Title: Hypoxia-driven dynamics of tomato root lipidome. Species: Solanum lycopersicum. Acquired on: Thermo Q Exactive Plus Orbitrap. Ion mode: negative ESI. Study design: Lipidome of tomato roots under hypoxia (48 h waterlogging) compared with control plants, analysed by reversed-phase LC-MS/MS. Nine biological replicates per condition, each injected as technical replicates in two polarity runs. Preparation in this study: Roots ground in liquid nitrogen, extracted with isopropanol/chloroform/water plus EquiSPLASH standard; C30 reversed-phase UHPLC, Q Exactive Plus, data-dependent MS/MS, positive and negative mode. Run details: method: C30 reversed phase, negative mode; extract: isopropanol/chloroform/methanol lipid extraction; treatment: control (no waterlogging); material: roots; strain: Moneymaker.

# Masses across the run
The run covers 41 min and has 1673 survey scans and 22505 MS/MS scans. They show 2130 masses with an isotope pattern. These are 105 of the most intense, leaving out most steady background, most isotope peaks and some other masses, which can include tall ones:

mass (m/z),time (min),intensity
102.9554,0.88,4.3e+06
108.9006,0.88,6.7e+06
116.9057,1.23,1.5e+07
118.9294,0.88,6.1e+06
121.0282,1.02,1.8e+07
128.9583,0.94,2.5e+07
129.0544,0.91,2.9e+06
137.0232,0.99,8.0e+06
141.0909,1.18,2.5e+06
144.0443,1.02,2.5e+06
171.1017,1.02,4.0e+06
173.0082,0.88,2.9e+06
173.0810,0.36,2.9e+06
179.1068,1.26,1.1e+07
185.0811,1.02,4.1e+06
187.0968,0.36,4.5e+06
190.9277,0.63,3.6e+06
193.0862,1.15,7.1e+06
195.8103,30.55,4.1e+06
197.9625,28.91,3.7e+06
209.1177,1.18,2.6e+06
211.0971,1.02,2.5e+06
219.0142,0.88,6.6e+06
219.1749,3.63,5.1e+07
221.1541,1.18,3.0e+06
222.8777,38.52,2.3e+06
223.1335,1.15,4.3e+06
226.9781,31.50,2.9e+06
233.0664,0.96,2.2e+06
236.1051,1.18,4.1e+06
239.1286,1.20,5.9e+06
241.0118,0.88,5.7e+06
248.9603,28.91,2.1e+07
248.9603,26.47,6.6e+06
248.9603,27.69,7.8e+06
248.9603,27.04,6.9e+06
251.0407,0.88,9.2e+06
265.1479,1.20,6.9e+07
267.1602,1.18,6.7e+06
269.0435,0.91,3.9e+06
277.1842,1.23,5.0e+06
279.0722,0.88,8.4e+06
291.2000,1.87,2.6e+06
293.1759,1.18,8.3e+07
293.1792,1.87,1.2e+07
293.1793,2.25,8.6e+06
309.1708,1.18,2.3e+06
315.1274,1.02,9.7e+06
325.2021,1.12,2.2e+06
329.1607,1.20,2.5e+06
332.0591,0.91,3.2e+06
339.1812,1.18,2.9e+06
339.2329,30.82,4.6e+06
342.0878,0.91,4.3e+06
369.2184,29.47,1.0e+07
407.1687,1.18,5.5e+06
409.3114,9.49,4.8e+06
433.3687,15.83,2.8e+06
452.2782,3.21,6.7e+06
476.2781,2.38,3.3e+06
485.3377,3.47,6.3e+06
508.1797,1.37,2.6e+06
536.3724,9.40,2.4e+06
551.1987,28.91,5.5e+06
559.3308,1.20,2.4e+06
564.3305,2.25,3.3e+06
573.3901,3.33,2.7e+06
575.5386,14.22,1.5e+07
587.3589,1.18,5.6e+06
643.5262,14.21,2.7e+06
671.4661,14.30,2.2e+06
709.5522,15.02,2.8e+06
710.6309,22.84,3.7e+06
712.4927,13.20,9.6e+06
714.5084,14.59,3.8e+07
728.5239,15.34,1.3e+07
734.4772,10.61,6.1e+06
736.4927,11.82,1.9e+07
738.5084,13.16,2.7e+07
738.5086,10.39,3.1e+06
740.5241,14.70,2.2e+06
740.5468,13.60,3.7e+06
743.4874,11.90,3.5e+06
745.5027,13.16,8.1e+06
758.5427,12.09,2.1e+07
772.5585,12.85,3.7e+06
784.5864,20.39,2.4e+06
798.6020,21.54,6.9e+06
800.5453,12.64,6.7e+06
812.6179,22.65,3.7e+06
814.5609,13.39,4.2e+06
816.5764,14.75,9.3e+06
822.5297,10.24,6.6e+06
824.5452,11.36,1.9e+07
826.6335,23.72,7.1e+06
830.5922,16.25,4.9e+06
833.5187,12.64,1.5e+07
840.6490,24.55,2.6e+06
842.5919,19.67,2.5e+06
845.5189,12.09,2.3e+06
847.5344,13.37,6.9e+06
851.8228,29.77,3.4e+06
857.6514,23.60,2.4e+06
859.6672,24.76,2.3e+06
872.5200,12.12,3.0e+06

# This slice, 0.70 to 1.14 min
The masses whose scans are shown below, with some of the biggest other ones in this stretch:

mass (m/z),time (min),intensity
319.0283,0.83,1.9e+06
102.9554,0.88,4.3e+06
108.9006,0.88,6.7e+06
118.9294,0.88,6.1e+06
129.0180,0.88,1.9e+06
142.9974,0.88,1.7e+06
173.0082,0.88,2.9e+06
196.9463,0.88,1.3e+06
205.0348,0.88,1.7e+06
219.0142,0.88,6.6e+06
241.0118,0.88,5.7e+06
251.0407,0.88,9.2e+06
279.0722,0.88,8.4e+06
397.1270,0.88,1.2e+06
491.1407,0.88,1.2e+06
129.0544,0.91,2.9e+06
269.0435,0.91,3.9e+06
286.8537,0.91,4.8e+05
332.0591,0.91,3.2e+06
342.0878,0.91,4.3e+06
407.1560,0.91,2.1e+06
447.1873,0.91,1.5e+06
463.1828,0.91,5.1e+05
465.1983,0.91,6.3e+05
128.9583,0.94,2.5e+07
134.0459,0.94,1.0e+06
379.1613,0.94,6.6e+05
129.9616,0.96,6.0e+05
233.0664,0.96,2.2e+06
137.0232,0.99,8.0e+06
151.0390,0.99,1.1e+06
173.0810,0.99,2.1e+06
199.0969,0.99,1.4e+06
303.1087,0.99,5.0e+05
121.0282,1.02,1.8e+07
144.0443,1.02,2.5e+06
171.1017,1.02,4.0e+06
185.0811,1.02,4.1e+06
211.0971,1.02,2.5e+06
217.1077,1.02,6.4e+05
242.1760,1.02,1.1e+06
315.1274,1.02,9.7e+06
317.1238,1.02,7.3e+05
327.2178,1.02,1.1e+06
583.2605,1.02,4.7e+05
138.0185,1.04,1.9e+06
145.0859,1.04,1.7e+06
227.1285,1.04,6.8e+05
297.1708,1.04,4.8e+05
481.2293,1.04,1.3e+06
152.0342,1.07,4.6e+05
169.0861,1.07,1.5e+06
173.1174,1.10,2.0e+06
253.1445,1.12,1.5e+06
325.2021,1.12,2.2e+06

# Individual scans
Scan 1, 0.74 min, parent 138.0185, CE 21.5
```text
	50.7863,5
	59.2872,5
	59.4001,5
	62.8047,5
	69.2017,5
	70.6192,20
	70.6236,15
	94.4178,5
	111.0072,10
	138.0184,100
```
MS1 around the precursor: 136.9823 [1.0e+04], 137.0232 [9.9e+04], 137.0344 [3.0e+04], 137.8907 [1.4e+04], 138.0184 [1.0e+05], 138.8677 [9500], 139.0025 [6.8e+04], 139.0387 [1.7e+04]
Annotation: Reads as inorganic or metal-containing ion. A better scan would help confirm this.

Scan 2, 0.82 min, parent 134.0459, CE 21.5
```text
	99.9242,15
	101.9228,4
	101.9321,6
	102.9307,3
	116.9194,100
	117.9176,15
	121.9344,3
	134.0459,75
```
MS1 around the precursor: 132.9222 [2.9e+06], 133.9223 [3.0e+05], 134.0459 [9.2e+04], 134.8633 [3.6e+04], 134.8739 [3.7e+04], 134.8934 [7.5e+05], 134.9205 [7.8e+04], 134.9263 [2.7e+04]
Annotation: Tentative composition C4H8NO4-. A better scan would help confirm this. Much of the strong signal is not assigned to this ion. The spectrum may be mixed.

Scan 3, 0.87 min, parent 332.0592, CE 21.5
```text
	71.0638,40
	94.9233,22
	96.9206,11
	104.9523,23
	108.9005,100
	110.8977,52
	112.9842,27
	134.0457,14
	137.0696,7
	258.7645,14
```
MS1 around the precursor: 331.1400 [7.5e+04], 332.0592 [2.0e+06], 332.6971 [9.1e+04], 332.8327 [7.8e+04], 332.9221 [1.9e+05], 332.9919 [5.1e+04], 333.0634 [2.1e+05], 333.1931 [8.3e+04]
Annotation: Tentative composition C11H15ClN5O3S-. A better scan would help confirm this. Much of the strong signal is not assigned to this ion.

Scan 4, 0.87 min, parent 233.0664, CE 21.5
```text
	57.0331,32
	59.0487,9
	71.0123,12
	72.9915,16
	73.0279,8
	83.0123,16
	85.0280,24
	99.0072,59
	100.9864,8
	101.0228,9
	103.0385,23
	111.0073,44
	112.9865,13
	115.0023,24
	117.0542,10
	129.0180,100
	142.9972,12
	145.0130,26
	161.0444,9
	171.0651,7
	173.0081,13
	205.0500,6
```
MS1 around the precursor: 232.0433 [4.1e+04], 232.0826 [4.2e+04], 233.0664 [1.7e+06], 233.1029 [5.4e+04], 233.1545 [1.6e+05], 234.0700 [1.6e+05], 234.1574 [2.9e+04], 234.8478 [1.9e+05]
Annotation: Ion C9H13O7-, likely [M-H]- of C9H14O7; structure open.

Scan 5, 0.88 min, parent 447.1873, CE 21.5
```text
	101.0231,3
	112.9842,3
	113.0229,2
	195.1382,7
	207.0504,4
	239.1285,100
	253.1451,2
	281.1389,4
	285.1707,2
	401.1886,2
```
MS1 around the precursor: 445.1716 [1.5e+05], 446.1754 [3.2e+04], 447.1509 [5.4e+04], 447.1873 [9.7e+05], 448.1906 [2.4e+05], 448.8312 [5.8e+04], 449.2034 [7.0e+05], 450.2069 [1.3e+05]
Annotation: Ion C20H31O11-, likely [M+HCOO]- of C19H30O9; structure open.
Peaks:
  195.1382 C12H19O2-
  239.1285 C13H19O4-
  281.1389 C15H21O5-

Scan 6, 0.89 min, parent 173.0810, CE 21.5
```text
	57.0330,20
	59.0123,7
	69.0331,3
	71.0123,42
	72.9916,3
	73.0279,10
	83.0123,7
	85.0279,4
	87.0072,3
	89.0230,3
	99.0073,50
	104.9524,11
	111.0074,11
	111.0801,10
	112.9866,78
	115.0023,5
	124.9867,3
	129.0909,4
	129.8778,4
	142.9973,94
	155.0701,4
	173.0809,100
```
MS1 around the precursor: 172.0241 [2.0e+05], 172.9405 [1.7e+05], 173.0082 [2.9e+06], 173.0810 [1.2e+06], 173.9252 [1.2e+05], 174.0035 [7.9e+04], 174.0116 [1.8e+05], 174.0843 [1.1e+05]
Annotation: Reads as inorganic or metal-containing ion. A better scan would help confirm this. The spectrum may be mixed.

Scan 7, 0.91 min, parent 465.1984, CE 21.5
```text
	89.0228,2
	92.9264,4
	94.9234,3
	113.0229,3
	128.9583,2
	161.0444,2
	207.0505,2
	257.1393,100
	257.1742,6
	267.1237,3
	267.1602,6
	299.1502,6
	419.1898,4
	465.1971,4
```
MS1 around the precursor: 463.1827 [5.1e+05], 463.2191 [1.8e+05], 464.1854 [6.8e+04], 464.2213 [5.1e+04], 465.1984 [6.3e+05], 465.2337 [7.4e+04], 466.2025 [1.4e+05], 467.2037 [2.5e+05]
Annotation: Tentative composition C20H33O12-.
Peaks:
  257.1393 C13H21O5-
  267.1602 C15H23O4-
  299.1502 C15H23O6-
  465.1971 precursor

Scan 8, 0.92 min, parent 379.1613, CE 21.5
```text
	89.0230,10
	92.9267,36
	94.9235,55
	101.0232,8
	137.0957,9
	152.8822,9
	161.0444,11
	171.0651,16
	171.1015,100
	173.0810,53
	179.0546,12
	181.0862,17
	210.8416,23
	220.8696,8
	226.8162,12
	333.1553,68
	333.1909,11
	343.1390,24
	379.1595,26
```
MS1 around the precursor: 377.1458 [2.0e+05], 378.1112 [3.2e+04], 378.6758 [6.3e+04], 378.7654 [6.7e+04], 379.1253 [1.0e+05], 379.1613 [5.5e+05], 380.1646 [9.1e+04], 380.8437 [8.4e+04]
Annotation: Mass differences fit 2 H2O to 343.1390, CH2O2 to 333.1553. Formula: undetermined. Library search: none.

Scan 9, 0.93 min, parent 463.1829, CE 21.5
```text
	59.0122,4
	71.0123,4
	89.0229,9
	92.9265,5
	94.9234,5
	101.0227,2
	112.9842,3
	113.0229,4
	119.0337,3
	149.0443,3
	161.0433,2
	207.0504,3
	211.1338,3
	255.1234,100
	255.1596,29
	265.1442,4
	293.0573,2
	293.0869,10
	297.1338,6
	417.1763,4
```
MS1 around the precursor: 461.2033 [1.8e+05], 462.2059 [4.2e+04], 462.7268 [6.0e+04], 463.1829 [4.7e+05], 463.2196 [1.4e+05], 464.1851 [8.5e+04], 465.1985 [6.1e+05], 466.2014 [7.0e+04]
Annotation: Tentative composition C20H31O12-.
Peaks:
  255.1234 C13H19O5-
  255.1596 C14H23O4-
  293.0869 C11H17O9-
  297.1338 C15H21O6-
  417.1763 C19H29O10- (loss of CH2O2)

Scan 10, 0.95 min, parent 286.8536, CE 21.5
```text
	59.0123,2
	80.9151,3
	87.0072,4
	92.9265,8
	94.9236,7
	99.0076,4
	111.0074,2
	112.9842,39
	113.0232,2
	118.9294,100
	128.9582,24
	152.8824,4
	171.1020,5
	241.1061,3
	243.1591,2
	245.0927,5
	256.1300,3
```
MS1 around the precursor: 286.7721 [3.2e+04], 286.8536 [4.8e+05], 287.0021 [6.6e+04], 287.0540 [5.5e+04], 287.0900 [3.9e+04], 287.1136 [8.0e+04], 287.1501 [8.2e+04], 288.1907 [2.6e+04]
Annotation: Reads as inorganic or metal-containing ion.

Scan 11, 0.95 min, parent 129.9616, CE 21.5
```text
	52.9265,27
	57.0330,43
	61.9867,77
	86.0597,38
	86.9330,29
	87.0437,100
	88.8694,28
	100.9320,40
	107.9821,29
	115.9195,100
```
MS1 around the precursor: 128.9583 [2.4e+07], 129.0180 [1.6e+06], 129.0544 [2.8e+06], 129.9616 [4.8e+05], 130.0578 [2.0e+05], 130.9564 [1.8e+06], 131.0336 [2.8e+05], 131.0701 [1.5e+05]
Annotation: Reads as inorganic or metal-containing ion.

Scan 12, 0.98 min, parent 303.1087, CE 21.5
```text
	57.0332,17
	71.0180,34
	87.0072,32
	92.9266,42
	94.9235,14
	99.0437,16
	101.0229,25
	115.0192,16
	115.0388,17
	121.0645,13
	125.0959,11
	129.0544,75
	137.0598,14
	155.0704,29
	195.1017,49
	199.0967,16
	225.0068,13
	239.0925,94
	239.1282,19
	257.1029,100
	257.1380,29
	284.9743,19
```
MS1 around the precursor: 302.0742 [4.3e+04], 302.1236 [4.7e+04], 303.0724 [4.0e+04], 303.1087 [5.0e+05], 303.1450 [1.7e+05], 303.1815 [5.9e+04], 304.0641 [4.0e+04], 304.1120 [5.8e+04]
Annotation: Composition C13H19O8-; not identified further.

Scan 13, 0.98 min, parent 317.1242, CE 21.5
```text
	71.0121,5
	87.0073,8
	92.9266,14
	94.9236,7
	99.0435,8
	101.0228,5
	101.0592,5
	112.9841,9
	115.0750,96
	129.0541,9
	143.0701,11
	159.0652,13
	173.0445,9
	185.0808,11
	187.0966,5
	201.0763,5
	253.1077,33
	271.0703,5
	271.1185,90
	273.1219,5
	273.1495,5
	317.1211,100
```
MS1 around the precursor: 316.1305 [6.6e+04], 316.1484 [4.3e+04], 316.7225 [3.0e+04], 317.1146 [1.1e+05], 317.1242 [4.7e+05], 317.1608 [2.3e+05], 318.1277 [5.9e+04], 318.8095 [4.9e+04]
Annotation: Mass differences fit CH2O2 to 271.1185, CH2O2 + H2O to 253.1077, C5H8O4 to 185.0808. Formula: undetermined. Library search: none.

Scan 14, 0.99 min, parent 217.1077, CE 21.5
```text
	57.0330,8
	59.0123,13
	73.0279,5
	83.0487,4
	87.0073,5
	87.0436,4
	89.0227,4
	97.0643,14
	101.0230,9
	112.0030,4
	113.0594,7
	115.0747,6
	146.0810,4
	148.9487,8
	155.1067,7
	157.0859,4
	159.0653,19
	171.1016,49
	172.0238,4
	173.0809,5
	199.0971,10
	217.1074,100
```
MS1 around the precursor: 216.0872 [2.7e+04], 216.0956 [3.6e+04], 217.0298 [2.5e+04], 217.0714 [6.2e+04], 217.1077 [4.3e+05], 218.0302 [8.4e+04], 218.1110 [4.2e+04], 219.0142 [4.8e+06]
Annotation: Tentative composition C10H17O5-. Another ion of the same compound would help confirm this.

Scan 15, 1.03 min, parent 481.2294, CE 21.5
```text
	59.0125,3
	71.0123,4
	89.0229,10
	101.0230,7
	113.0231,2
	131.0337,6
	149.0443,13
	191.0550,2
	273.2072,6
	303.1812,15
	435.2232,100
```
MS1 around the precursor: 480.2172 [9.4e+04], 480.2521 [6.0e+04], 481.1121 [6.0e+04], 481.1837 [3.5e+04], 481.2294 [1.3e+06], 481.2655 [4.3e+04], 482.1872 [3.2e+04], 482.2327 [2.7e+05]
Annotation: Composition C21H37O12-; not identified further. Class: Fatty Acyls.
Peaks:
  273.2072 C15H29O4-
  303.1812 C15H27O6-
  435.2232 C20H35O10- (loss of CH2O2)

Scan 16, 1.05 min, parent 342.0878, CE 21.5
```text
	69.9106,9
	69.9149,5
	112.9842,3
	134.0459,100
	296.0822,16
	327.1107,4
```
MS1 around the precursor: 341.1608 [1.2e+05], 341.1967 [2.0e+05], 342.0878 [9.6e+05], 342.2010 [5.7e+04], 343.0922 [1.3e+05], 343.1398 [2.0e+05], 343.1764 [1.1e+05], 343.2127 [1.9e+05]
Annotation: Composition C12H16N5O5S-; not identified further. Class: 5'-deoxyribonucleosides.
Peaks:
  134.0459 C4H8NO4-
  296.0822 C11H14N5O3S- (loss of CH2O2)

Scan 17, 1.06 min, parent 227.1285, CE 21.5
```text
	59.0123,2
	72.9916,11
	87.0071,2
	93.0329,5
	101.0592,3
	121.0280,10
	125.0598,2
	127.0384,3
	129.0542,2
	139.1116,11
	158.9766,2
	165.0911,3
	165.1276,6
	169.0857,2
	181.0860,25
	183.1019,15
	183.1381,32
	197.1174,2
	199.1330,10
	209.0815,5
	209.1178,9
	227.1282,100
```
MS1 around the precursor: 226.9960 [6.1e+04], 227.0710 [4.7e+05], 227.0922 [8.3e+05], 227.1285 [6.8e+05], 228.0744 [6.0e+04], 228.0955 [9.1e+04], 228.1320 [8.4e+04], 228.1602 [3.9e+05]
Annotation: Ion C12H19O4-, likely [M-H]- of C12H20O4; structure open.
Peaks:
  125.0598 C7H9O2-
  165.0911 C10H13O2- (loss of C2H6O2)
  165.1276 C11H17O- (loss of CH2O3)
  181.0860 C10H13O3- (loss of C2H6O)
  183.1019 C10H15O3- (loss of C2H4O)
  183.1381 C11H19O2- (loss of CO2)
  197.1174 C11H17O3- (loss of CH2O)
  199.1330 C11H19O3- (loss of CO)
  209.1178 C12H17O3- (loss of H2O)
  227.1282 precursor

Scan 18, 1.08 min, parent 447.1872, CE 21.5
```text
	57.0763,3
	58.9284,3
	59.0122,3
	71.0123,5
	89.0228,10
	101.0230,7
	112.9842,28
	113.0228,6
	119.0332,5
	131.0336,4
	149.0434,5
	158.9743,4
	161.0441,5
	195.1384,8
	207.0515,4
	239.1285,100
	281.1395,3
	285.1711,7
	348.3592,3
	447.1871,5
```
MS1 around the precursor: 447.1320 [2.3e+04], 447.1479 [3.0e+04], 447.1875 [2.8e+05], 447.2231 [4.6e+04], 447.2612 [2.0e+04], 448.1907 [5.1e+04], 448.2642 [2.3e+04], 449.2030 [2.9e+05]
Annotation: Composition C20H31O11-; not identified further.
Peaks:
  195.1384 C12H19O2-
  239.1285 C13H19O4-
  285.1711 C15H25O5-
  447.1871 precursor

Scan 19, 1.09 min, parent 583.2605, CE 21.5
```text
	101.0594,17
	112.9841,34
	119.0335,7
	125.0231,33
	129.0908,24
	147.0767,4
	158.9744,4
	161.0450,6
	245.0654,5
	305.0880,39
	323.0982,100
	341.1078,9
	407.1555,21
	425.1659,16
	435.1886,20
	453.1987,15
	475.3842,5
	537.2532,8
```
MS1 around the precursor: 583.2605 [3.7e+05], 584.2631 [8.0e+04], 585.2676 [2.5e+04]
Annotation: Composition C25H43O15-; not identified further.
Peaks:
  161.0450 C6H9O5-
  305.0880 C12H17O9-
  323.0982 C12H19O10-
  407.1555 C17H27O11-
  425.1659 C17H29O12-
  453.1987 C19H33O12-

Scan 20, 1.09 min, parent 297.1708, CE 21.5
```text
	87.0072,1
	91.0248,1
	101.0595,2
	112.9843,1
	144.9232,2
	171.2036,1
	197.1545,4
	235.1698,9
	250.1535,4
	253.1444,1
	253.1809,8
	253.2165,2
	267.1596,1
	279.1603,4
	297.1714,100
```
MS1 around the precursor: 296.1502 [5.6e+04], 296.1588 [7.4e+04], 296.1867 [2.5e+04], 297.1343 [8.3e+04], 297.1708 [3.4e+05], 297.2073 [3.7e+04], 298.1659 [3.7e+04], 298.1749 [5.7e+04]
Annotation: Ion C16H25O5-, likely [M-H]- of C16H26O5; structure open.
Peaks:
  197.1545 C12H21O2-
  235.1698 C15H23O2- (loss of CH2O3)
  253.1444 C14H21O4- (loss of C2H4O)
  253.1809 C15H25O3- (loss of CO2)
  267.1596 C15H23O4- (loss of CH2O)
  279.1603 C16H23O4- (loss of H2O)
  297.1714 precursor

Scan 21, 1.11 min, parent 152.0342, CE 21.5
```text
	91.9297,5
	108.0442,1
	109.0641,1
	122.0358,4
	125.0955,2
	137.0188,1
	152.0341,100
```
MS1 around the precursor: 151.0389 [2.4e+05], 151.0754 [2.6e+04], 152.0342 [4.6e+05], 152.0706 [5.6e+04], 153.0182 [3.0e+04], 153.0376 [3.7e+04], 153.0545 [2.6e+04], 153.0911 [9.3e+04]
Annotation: Mass differences fit CO2 to 108.0442. Formula: undetermined. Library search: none.

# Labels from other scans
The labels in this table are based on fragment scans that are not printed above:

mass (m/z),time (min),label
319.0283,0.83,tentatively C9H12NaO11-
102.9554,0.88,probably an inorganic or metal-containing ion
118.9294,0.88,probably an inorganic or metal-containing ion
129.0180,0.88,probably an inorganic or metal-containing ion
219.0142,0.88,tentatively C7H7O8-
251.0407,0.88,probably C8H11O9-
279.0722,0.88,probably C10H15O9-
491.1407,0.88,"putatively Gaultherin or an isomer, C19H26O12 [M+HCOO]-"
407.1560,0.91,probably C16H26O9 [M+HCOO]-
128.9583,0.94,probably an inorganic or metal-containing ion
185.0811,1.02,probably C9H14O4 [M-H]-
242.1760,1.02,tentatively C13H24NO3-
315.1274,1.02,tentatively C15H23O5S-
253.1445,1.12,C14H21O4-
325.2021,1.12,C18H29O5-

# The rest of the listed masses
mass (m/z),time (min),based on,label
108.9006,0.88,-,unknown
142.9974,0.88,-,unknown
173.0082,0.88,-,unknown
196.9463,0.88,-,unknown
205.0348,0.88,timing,probably [M-H]- of the molecule that gives 251.0407 (C7H10O7)
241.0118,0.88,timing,probably [M+Cl]- of the molecule that gives 251.0407 (C7H10O7)
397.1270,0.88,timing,probably [M+Cl]- of the molecule that gives 407.1560 (C16H26O9)
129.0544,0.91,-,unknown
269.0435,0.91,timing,probably [M+Cl]- of the molecule that gives 233.0664 (C9H14O7)
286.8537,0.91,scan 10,probably an inorganic or metal-containing ion
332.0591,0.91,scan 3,tentatively C11H15ClN5O3S- (the spectrum may be mixed)
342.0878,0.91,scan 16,C12H16N5O5S-
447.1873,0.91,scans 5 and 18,probably C19H30O9 [M+HCOO]-
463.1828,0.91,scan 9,tentatively C20H31O12-
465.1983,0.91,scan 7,tentatively C20H33O12-
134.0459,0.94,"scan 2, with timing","C4H8NO4-, probably an in-source fragment of the molecule that gives 342.0878 (C12H16N5O5S-)"
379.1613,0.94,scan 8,unknown
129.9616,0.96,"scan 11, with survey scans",probably an isotope peak of 128.9583
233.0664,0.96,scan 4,probably C9H14O7 [M-H]-
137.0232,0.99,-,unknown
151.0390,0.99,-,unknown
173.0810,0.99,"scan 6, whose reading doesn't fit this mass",unknown
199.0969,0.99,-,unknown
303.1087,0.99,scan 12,probably C13H19O8-
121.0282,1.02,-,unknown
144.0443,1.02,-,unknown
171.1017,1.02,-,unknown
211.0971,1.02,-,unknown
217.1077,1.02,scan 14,tentatively C10H17O5-
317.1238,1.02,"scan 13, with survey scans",probably an isotope peak of 315.1274
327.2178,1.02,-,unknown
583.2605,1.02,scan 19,C25H43O15-
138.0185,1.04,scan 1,probably an inorganic or metal-containing ion
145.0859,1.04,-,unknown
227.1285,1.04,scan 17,probably C12H20O4 [M-H]-
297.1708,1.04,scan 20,probably C16H26O5 [M-H]-
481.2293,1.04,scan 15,C21H37O12-
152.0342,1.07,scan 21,unknown
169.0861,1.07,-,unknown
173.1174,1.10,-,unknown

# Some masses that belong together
- At 0.88 min, 3 masses probably come from one molecule, C7H10O7: 251.0407 [M+HCOO]-, 205.0348 [M-H]- and 241.0118 [M+Cl]-.
- At 0.91 min, 2 masses probably come from one molecule, C16H26O9: 407.1560 [M+HCOO]- and 397.1270 [M+Cl]-.
- At 0.96 min, 2 masses probably come from one molecule, C9H14O7: 233.0664 [M-H]- and 269.0435 [M+Cl]-.